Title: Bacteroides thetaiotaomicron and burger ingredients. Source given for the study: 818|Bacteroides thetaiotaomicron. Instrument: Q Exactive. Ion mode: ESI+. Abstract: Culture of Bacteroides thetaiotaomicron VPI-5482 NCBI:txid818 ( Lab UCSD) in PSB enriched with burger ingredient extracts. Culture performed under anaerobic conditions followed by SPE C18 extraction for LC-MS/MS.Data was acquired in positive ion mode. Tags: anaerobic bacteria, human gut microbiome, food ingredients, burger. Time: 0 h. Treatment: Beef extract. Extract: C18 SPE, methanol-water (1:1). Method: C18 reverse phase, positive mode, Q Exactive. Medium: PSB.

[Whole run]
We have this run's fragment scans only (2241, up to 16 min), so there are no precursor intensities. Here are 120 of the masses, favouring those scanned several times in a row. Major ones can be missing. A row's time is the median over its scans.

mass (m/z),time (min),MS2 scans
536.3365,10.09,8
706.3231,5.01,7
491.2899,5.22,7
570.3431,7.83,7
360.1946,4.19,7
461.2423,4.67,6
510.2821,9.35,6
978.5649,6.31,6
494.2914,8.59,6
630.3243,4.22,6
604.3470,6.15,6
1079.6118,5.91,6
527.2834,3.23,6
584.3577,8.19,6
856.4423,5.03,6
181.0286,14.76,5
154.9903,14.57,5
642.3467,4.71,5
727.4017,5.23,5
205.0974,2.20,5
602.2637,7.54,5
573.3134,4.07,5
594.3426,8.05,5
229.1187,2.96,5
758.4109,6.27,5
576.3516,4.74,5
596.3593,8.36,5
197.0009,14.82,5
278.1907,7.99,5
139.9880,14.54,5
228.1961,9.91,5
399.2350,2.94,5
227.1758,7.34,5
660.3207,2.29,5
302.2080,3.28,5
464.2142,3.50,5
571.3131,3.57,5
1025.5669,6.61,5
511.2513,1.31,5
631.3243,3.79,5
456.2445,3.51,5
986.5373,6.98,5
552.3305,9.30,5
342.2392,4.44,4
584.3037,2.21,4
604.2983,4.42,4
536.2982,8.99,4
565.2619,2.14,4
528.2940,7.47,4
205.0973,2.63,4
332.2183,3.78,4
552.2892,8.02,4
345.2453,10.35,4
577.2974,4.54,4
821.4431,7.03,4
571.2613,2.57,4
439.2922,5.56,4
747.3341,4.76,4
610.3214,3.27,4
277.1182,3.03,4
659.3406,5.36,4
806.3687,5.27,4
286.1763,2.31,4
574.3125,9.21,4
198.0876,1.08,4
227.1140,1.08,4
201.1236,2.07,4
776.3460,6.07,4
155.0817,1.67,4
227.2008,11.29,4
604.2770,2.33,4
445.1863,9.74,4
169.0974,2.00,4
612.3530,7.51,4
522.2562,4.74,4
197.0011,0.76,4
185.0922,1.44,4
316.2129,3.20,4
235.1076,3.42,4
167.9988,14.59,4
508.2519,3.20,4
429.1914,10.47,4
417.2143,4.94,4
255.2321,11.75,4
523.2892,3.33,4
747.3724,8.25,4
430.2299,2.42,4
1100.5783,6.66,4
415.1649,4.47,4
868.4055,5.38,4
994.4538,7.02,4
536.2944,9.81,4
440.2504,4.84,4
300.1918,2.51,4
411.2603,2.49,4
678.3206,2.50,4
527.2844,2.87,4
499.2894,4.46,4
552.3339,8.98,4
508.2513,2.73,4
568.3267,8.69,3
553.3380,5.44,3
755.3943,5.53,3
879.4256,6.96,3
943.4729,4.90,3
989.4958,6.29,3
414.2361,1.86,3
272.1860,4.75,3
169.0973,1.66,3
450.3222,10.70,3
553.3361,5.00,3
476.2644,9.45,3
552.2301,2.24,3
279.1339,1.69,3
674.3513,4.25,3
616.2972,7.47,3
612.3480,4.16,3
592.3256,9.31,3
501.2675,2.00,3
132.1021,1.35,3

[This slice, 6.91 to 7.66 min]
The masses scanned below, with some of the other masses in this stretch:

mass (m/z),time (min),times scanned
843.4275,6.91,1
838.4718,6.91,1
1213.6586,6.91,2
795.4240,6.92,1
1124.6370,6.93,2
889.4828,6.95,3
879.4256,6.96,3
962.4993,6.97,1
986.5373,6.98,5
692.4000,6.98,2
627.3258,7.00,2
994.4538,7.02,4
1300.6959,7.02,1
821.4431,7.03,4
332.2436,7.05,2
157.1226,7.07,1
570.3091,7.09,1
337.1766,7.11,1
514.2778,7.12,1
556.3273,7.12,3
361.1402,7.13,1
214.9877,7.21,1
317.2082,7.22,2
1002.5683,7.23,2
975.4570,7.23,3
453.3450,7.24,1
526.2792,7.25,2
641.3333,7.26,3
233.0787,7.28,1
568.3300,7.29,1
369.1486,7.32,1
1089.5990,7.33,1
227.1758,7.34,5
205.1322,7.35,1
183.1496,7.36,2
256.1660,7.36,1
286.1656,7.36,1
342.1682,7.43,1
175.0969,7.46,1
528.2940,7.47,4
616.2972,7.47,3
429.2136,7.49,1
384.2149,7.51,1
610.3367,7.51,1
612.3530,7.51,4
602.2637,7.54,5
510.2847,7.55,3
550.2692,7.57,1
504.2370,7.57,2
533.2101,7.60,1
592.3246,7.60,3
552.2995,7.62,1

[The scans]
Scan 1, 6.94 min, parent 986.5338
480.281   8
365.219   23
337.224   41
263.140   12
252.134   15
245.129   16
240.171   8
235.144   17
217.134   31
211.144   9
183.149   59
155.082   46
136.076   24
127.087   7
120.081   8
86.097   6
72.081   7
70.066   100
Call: Tentatively CCC(C)C(NC(=O)C1CCCN1C(=O)CNC(=O)C1CCCN1C(=O)C(Cc1ccccc1)NC(=O)C1CCCN1C(=O)C(Cc1ccc(O)cc1)NC(=O)C(N)C(C)C)C(=O)N1CCCC1C(=O)O or a related isomer (C51H71N9O11, [M+H]+).
Ranked candidates for C51H71N9O11 [M+H]+:
- CCC(C)C(NC(=O)C1CCCN1C(=O)CNC(=O)C1CCCN1C(=O)C(Cc1ccccc1)NC(=O)C1CCCN1C(=O)C(Cc1ccc(O)cc1)NC(=O)C(N)C(C)C)C(=O)N1CCCC1C(=O)O: 35%
- something else: 65%
Fragment ions:
- 263.140 C14H19N2O3+
- 252.134 C12H18N3O3+
- 245.129 C14H17N2O2+
- 240.171 C12H22N3O2+
- 235.144 C13H19N2O2+
- 217.134 C13H17N2O+
- 211.144 C11H19N2O2+
- 183.149 C10H19N2O+
- 155.082 C7H11N2O2+
- 136.076 C8H10NO+
- 127.087 C6H11N2O+
- 120.081 C8H10N+
- 86.097 C5H12N+
- 72.081 C4H10N+
- 70.066 C4H8N+

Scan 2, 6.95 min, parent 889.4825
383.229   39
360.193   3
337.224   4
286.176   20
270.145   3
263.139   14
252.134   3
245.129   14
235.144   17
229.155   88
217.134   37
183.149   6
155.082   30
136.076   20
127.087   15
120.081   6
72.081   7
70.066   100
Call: Tentatively CCC(C)C(NC(=O)C1CCCN1C(=O)CNC(=O)C1CCCN1C(=O)C(Cc1ccccc1)NC(=O)C1CCCN1C(=O)C(Cc1ccc(O)cc1)NC(=O)C(N)C(C)C)C(=O)O or a related isomer (C46H64N8O10, [M+H]+). Class: Carboxylic acids and derivatives.
Ranked candidates for C46H64N8O10 [M+H]+:
- CCC(C)C(NC(=O)C1CCCN1C(=O)CNC(=O)C1CCCN1C(=O)C(Cc1ccccc1)NC(=O)C1CCCN1C(=O)C(Cc1ccc(O)cc1)NC(=O)C(N)C(C)C)C(=O)O: 23%
- CCC(C)C(NC(=O)C1CCCN1C(=O)CNC(=O)C1CCCN1C(=O)C(Cc1ccccc1)NC(=O)C1CCCN1C(=O)C(NC(=O)C(N)Cc1ccc(O)cc1)C(C)C)C(=O)O (in silico): 3%
- something else: 74%
Fragment ions:
- 286.176 C13H24N3O4+
- 263.139 C14H19N2O3+
- 245.129 C14H17N2O2+
- 235.144 C13H19N2O2+
- 229.155 C11H21N2O3+
- 217.134 C13H17N2O+
- 183.149 C10H19N2O+
- 155.082 C7H11N2O2+
- 136.076 C8H10NO+
- 127.087 C6H11N2O+
- 120.081 C8H10N+
- 72.081 C4H10N+
- 70.066 C4H8N+

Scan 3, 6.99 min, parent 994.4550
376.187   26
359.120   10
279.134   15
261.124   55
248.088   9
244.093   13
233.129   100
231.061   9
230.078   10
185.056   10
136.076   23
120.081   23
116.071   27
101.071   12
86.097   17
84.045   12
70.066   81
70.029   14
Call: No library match. Formula: undetermined. Fragments with one fitting formula: 136.076 C8H10NO+, 120.081 C8H10N+, 116.071 C5H10NO2+, 101.071 C4H9N2O+, 86.097 C5H12N+, 84.045 C4H6NO+, 70.066 C4H8N+, 70.029 C3H4NO+. Commonly read as 136.076 (tyrosine immonium), 120.081 (phenylalanine immonium), 70.066 (proline immonium), though other structures fit.

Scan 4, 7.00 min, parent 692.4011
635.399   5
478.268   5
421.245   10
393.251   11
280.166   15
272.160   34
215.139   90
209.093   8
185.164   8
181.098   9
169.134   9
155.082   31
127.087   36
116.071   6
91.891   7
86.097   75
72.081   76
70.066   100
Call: C33H54N7O9+; most likely C33H53N7O9 as [M+H]+. No structure assigned. Class: Polypeptides.
Ranked candidates:
- CC(C)CC(NC(=O)C(NC(=O)C1CCCN1C(=O)C1CCC(=O)N1)C(C)C)C(=O)NCC(=O)N1CCCC1C(=O)NC(C(=O)O)C(C)C as [M+H]+ (in silico): 11%
- CC(C)CC(NC(=O)C(NC(=O)C1CCCN1C(=O)C(N)CCC(=O)O)C(C)C)C(=O)NCC(=O)N1CCCC1C(=O)NC(C(=O)O)C(C)C as [M+H-H2O]+: 3%
- CCC(C)C(NC(=O)C(NC(=O)C1CCCN1C(=O)C1CCC(=O)N1)C(C)C)C(=O)NCC(=O)N1CCCC1C(=O)NC(C(=O)O)C(C)C as [M+H]+ (in silico): 3%
- something else: 83%
Fragment ions:
- 393.251 C20H33N4O4+
- 280.166 C14H22N3O3+
- 272.160 C12H22N3O4+
- 215.139 C10H19N2O3+
- 209.093 C10H13N2O3+
- 185.164 C10H21N2O+
- 181.098 C9H13N2O2+
- 169.134 C9H17N2O+
- 155.082 C7H11N2O2+
- 127.087 C6H11N2O+
- 116.071 C5H10NO2+
- 86.097 C5H12N+
- 72.081 C4H10N+
- 70.066 C4H8N+

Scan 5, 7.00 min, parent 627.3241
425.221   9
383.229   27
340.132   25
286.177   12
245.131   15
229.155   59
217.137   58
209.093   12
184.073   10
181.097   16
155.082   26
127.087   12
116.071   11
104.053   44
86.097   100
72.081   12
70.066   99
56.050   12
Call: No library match. Formula: undetermined. Fragments with one fitting formula: 155.082 C7H11N2O2+, 127.087 C6H11N2O+, 116.071 C5H10NO2+, 86.097 C5H12N+, 72.081 C4H10N+, 70.066 C4H8N+, 56.050 C3H6N+. Commonly read as 70.066 (proline immonium), though other structures fit.

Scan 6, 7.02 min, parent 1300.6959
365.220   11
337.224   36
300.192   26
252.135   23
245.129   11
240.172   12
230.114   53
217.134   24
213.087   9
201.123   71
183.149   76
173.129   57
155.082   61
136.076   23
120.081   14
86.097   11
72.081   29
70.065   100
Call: Best ion formula, uncertain: C64H94N13O16+.
Fragment ions:
- 300.192 C14H26N3O4+
- 252.135 C12H18N3O3+
- 245.129 C14H17N2O2+
- 230.114 C9H16N3O4+
- 217.134 C13H17N2O+
- 213.087 C9H13N2O4+
- 201.123 C9H17N2O3+
- 183.149 C10H19N2O+
- 173.129 C8H17N2O2+
- 155.082 C7H11N2O2+
- 136.076 C8H10NO+
- 120.081 C8H10N+
- 86.097 C5H12N+
- 72.081 C4H10N+
- 70.065 C4H8N+

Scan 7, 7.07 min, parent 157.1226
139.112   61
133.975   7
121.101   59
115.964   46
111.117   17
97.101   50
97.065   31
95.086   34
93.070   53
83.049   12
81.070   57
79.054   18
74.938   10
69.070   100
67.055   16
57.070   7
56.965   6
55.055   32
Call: Tentatively Delta-nonalactone, CCCCC1CCCC(=O)O1 or a related isomer (C9H16O2, [M+H]+). Class: Lactones.
Ranked candidates for C9H16O2 [M+H]+:
- Delta-nonalactone, CCCCC1CCCC(=O)O1: 26%
- -Nonanolactone, CCCCCC1CCC(=O)O1: 14%
- 3-Methyl-4-octanolide, CCCCC1OC(=O)CC1C: 5%
- 4-Hydroxynonenal, CCCCCC(O)C=CC=O: 3%
- something else: 52%
Fragment ions:
- 139.112 C9H15O+ (loss of H2O)
- 121.101 C9H13+ (loss of 2 H2O)
- 111.117 C8H15+ (loss of CH2O2)
- 97.101 C7H13+ (loss of C2H4O2)
- 97.065 C6H9O+ (loss of C3H8O)
- 95.086 C7H11+ (loss of C2H6O2)
- 93.070 C7H9+
- 83.049 C5H7O+ (loss of C4H10O)
- 81.070 C6H9+ (loss of C3H8O2)
- 79.054 C6H7+
- 69.070 C5H9+ (loss of C4H8O2)
- 67.055 C5H7+ (loss of C4H10O2)
- 57.070 C4H9+ (loss of C5H8O2)
- 55.055 C4H7+ (loss of C5H10O2)

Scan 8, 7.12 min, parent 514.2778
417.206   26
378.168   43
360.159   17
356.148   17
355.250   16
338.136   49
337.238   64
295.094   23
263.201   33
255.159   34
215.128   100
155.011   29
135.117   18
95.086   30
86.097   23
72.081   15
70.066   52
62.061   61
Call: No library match. Tentative formulas, best first: C27H41NNaO7+ 0.18. Fragments with one fitting formula: 135.117 C10H15+, 95.086 C7H11+, 86.097 C5H12N+, 72.081 C4H10N+, 70.066 C4H8N+, 62.061 C2H8NO+. Commonly read as 86.097 (leucine or isoleucine immonium), 70.066 (proline immonium), though other structures fit.

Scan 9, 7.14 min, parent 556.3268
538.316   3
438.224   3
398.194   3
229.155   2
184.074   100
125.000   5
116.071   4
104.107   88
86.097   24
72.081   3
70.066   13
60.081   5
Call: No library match. Formula: undetermined. Fragments with one fitting formula: 104.107 C5H14NO+, 86.097 C5H12N+, 70.066 C4H8N+. Commonly read as 104.107 (choline), though other structures fit.

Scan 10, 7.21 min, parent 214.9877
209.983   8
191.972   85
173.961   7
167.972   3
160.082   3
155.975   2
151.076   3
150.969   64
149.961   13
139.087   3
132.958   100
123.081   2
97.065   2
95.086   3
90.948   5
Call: Reads as inorganic or metal-containing ion.

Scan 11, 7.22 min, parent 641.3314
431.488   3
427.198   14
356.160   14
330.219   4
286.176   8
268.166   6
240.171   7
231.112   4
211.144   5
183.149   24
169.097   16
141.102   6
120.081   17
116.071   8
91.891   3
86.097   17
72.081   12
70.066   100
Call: Best ion formula, uncertain: C32H45N6O8+.
Fragment ions:
- 427.198 C22H27N4O5+
- 356.160 C19H22N3O4+
- 286.176 C13H24N3O4+
- 268.166 C13H22N3O3+
- 240.171 C12H22N3O2+
- 211.144 C11H19N2O2+
- 183.149 C10H19N2O+
- 169.097 C8H13N2O2+
- 141.102 C7H13N2O+
- 120.081 C8H10N+
- 116.071 C5H10NO2+
- 86.097 C5H12N+
- 72.081 C4H10N+
- 70.066 C4H8N+

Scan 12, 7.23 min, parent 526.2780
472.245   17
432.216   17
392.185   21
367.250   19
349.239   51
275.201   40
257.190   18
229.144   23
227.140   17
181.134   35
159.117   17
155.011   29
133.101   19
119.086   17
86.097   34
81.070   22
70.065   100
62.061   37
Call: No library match. Formula: undetermined. Mass differences fit 3 H2O to 472.245. Fragments with one fitting formula: 159.117 C12H15+, 133.101 C10H13+, 119.086 C9H11+, 86.097 C5H12N+, 81.070 C6H9+, 70.065 C4H8N+, 62.061 C2H8NO+. Commonly read as 70.065 (proline immonium), though other structures fit.

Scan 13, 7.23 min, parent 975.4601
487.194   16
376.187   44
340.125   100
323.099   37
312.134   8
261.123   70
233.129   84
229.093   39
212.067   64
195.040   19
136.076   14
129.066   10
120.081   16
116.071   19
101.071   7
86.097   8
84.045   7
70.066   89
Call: Best ion formula, uncertain: C47H63N10O13+. Class: Polypeptides.
Fragment ions:
- 312.134 C17H18N3O3+
- 261.123 C14H17N2O3+
- 233.129 C13H17N2O2+
- 229.093 C8H13N4O4+
- 212.067 C8H10N3O4+
- 195.040 C8H7N2O4+
- 136.076 C8H10NO+
- 129.066 C5H9N2O2+
- 120.081 C8H10N+
- 116.071 C5H10NO2+
- 101.071 C4H9N2O+
- 86.097 C5H12N+
- 84.045 C4H6NO+
- 70.066 C4H8N+

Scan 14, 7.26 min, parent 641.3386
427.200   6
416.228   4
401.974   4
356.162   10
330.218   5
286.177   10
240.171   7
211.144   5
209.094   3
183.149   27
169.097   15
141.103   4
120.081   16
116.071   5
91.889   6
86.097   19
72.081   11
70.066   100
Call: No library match. Formula: undetermined. Fragments with one fitting formula: 169.097 C8H13N2O2+, 120.081 C8H10N+, 116.071 C5H10NO2+, 86.097 C5H12N+, 72.081 C4H10N+, 70.066 C4H8N+. Commonly read as 120.081 (phenylalanine immonium), 86.097 (leucine or isoleucine immonium), 70.066 (proline immonium), though other structures fit.

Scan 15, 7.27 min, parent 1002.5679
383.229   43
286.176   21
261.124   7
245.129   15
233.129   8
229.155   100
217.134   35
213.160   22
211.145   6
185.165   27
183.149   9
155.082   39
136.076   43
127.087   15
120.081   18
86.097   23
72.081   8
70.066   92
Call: Best ion formula, uncertain: C52H76N9O11+.
Fragment ions:
- 286.176 C13H24N3O4+
- 261.124 C14H17N2O3+
- 245.129 C14H17N2O2+
- 233.129 C13H17N2O2+
- 229.155 C11H21N2O3+
- 217.134 C13H17N2O+
- 213.160 C11H21N2O2+
- 211.145 C11H19N2O2+
- 185.165 C10H21N2O+
- 183.149 C10H19N2O+
- 155.082 C7H11N2O2+
- 136.076 C8H10NO+
- 127.087 C6H11N2O+
- 120.081 C8H10N+
- 86.097 C5H12N+
- 72.081 C4H10N+
- 70.066 C4H8N+

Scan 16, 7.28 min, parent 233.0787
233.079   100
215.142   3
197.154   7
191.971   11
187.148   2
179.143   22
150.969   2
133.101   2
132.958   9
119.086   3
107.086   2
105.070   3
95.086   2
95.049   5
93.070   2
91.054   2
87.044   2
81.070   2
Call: Ion formula C11H14NaO4+; adduct and structure open. This ion alone may not settle the call.

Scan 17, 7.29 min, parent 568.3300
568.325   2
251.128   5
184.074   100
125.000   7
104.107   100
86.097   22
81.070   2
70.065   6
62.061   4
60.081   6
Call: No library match. Formula: undetermined. Fragments with one fitting formula: 104.107 C5H14NO+, 86.097 C5H12N+, 70.065 C4H8N+, 60.081 C3H10N+. Commonly read as 104.107 (choline), though other structures fit.

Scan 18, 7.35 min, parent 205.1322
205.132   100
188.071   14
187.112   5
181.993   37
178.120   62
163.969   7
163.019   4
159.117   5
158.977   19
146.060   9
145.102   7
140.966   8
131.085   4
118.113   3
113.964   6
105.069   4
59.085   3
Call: Best ion formula, uncertain: C10H18N2NaO+.

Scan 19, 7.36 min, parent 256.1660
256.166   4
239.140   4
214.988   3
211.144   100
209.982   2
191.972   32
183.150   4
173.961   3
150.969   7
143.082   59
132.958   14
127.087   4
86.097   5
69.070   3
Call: C12H22N3O3+; most likely C12H21N3O3 as [M+H]+. No structure assigned. Class: Carboxylic acids and derivatives.
Fragment ions:
- 256.166 precursor
- 211.144 C11H19N2O2+ (loss of CH3NO)
- 143.082 C6H11N2O2+ (loss of C6H11NO)
- 86.097 C5H12N+ (loss of C7H10N2O3)

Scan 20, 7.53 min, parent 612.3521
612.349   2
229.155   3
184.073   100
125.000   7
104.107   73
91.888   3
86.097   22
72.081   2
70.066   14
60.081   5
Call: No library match. Formula: undetermined. Fragments with one fitting formula: 104.107 C5H14NO+, 86.097 C5H12N+, 70.066 C4H8N+. Commonly read as 104.107 (choline), though other structures fit.

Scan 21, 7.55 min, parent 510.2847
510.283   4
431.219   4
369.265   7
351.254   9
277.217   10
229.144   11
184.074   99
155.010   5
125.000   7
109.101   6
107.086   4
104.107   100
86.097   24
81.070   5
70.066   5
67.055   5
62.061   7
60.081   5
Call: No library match. Tentative formulas, best first: C23H45NO9P+ 0.40. Fragments with one fitting formula: 109.101 C8H13+, 104.107 C5H14NO+, 86.097 C5H12N+, 70.066 C4H8N+, 62.061 C2H8NO+, 60.081 C3H10N+. Commonly read as 104.107 (choline), though other structures fit.

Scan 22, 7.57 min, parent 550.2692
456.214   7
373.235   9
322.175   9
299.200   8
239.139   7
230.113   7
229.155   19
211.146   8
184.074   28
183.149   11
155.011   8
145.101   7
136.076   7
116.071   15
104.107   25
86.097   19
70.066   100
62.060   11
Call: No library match. Formula: undetermined. Fragments with one fitting formula: 145.101 C11H13+, 136.076 C8H10NO+, 116.071 C5H10NO2+, 104.107 C5H14NO+, 86.097 C5H12N+, 70.066 C4H8N+, 62.060 C2H8NO+. Commonly read as 104.107 (choline), 70.066 (proline immonium), though other structures fit.

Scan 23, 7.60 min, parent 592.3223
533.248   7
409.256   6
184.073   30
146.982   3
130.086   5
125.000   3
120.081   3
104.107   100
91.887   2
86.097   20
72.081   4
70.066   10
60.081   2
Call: A weak lead: LPC 18:1;O3, C26H52NO10P, [M+Na]+.
Fragment ions:
- 533.248 C23H43NaO10P+ (loss of C3H9N)
- 409.256 C21H38NaO6+ (loss of C5H14NO4P)
- 130.086 C6H12NO2+
- 104.107 C5H14NO+
- 86.097 C5H12N+
- 70.066 C4H8N+

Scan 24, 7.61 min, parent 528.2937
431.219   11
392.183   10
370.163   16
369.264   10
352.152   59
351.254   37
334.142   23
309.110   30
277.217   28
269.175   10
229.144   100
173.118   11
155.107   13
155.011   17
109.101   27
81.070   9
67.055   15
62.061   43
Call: Best ion formula, uncertain: C23H47NO10P+.
Fragment ions:
- 431.219 C21H36O7P+
- 370.163 C14H29NO8P+ (loss of C9H18O2)
- 369.264 C21H37O5+
- 352.152 C14H27NO7P+ (loss of C9H20O3)
- 351.254 C21H35O4+
- 309.110 C12H22O7P+
- 277.217 C18H29O2+
- 269.175 C15H25O4+
- 229.144 C12H21O4+
- 173.118 C9H17O3+
- 155.107 C9H15O2+
- 155.011 C3H8O5P+
- 109.101 C8H13+
- 81.070 C6H9+
- 67.055 C5H7+
- 62.061 C2H8NO+

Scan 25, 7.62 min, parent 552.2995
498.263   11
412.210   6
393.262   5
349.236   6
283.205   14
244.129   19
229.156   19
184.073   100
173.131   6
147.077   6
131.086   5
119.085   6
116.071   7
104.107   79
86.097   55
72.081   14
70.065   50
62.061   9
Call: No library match. Tentative formulas, best first: C23H47NNaO12+ 0.14. Fragments with one fitting formula: 147.077 C5H11N2O3+, 131.086 C10H11+, 119.085 C9H11+, 116.071 C5H10NO2+, 104.107 C5H14NO+, 86.097 C5H12N+, 72.081 C4H10N+, 70.065 C4H8N+, 62.061 C2H8NO+. Commonly read as 104.107 (choline), 70.065 (proline immonium), though other structures fit.

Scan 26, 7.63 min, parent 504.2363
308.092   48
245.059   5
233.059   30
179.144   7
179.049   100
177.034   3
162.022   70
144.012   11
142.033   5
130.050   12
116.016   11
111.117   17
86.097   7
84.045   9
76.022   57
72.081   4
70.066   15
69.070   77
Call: C22H38N3O8S+; most likely C22H37N3O8S as [M+H]+. No structure assigned. Class: Carboxylic acids and derivatives.
Fragment ions:
- 308.092 C10H18N3O6S+ (loss of C12H20O2)
- 179.144 C12H19O+
- 162.022 C5H8NO3S+
- 144.012 C5H6NO2S+
- 142.033 C6H8NOS+
- 130.050 C5H8NO3+
- 116.016 C4H6NOS+
- 111.117 C8H15+
- 86.097 C5H12N+
- 84.045 C4H6NO+
- 76.022 C2H6NS+
- 70.066 C4H8N+
- 69.070 C5H9+

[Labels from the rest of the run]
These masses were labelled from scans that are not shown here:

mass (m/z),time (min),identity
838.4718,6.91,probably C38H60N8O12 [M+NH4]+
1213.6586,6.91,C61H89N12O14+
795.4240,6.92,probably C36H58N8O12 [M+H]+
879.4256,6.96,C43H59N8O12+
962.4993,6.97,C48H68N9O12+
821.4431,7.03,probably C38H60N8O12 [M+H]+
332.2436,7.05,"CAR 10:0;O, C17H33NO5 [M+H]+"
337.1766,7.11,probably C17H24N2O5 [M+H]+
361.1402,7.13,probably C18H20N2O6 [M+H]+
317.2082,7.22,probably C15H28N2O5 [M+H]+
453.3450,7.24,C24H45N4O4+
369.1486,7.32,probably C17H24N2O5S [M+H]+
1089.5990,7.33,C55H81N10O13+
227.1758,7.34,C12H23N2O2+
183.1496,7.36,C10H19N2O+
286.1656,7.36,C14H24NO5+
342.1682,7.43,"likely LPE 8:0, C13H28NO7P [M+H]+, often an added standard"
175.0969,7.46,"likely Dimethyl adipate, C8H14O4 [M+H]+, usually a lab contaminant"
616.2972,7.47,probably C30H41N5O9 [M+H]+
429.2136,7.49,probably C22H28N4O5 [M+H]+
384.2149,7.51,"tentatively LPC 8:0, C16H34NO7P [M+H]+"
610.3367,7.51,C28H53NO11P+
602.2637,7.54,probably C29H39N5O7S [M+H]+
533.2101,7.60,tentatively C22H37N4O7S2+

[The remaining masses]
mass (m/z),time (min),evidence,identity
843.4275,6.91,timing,probably [M+Na]+ of the molecule that gives 838.4718 (C38H60N8O12)
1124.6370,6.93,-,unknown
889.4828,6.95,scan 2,"tentatively CCC(C)C(NC(=O)C1CCCN1C(=O)CNC(=O)C1CCCN1C(=O)C(Cc1ccccc1)NC(=O)C1CCCN1C(=O)C(Cc1ccc(O)cc1)NC(=O)C(N)C(C)C)C(=O)O or an isomer, C46H64N8O10 [M+H]+"
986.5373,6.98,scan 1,"tentatively CCC(C)C(NC(=O)C1CCCN1C(=O)CNC(=O)C1CCCN1C(=O)C(Cc1ccccc1)NC(=O)C1CCCN1C(=O)C(Cc1ccc(O)cc1)NC(=O)C(N)C(C)C)C(=O)N1CCCC1C(=O)O or an isomer, C51H71N9O11 [M+H]+"
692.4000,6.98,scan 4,probably C33H53N7O9 [M+H]+
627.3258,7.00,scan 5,unknown
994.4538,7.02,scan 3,unknown
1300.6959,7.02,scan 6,tentatively C64H94N13O16+
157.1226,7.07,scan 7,"tentatively Delta-nonalactone or an isomer, C9H16O2 [M+H]+"
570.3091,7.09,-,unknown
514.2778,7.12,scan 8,unknown
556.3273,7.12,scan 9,unknown
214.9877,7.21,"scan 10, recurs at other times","probably an inorganic or metal-containing ion (perhaps background, or a peak's tail)"
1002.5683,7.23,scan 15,tentatively C52H76N9O11+
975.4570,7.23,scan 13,tentatively C47H63N10O13+
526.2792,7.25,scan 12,unknown
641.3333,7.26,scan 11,tentatively C32H45N6O8+
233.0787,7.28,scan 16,probably C11H14NaO4+
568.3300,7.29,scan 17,unknown
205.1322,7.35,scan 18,tentatively C10H18N2NaO+
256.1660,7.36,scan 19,probably C12H21N3O3 [M+H]+
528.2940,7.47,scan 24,tentatively C23H47NO10P+
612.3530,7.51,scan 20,unknown
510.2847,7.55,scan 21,unknown
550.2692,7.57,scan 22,unknown
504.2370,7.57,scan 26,probably C22H37N3O8S [M+H]+
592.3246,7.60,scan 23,"tentatively LPC 18:1;O3, C26H52NO10P [M+Na]+"
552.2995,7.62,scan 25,unknown

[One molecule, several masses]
- At 6.91 min, 2 masses probably come from one molecule, C38H60N8O12: 838.4718 [M+NH4]+ and 843.4275 [M+Na]+.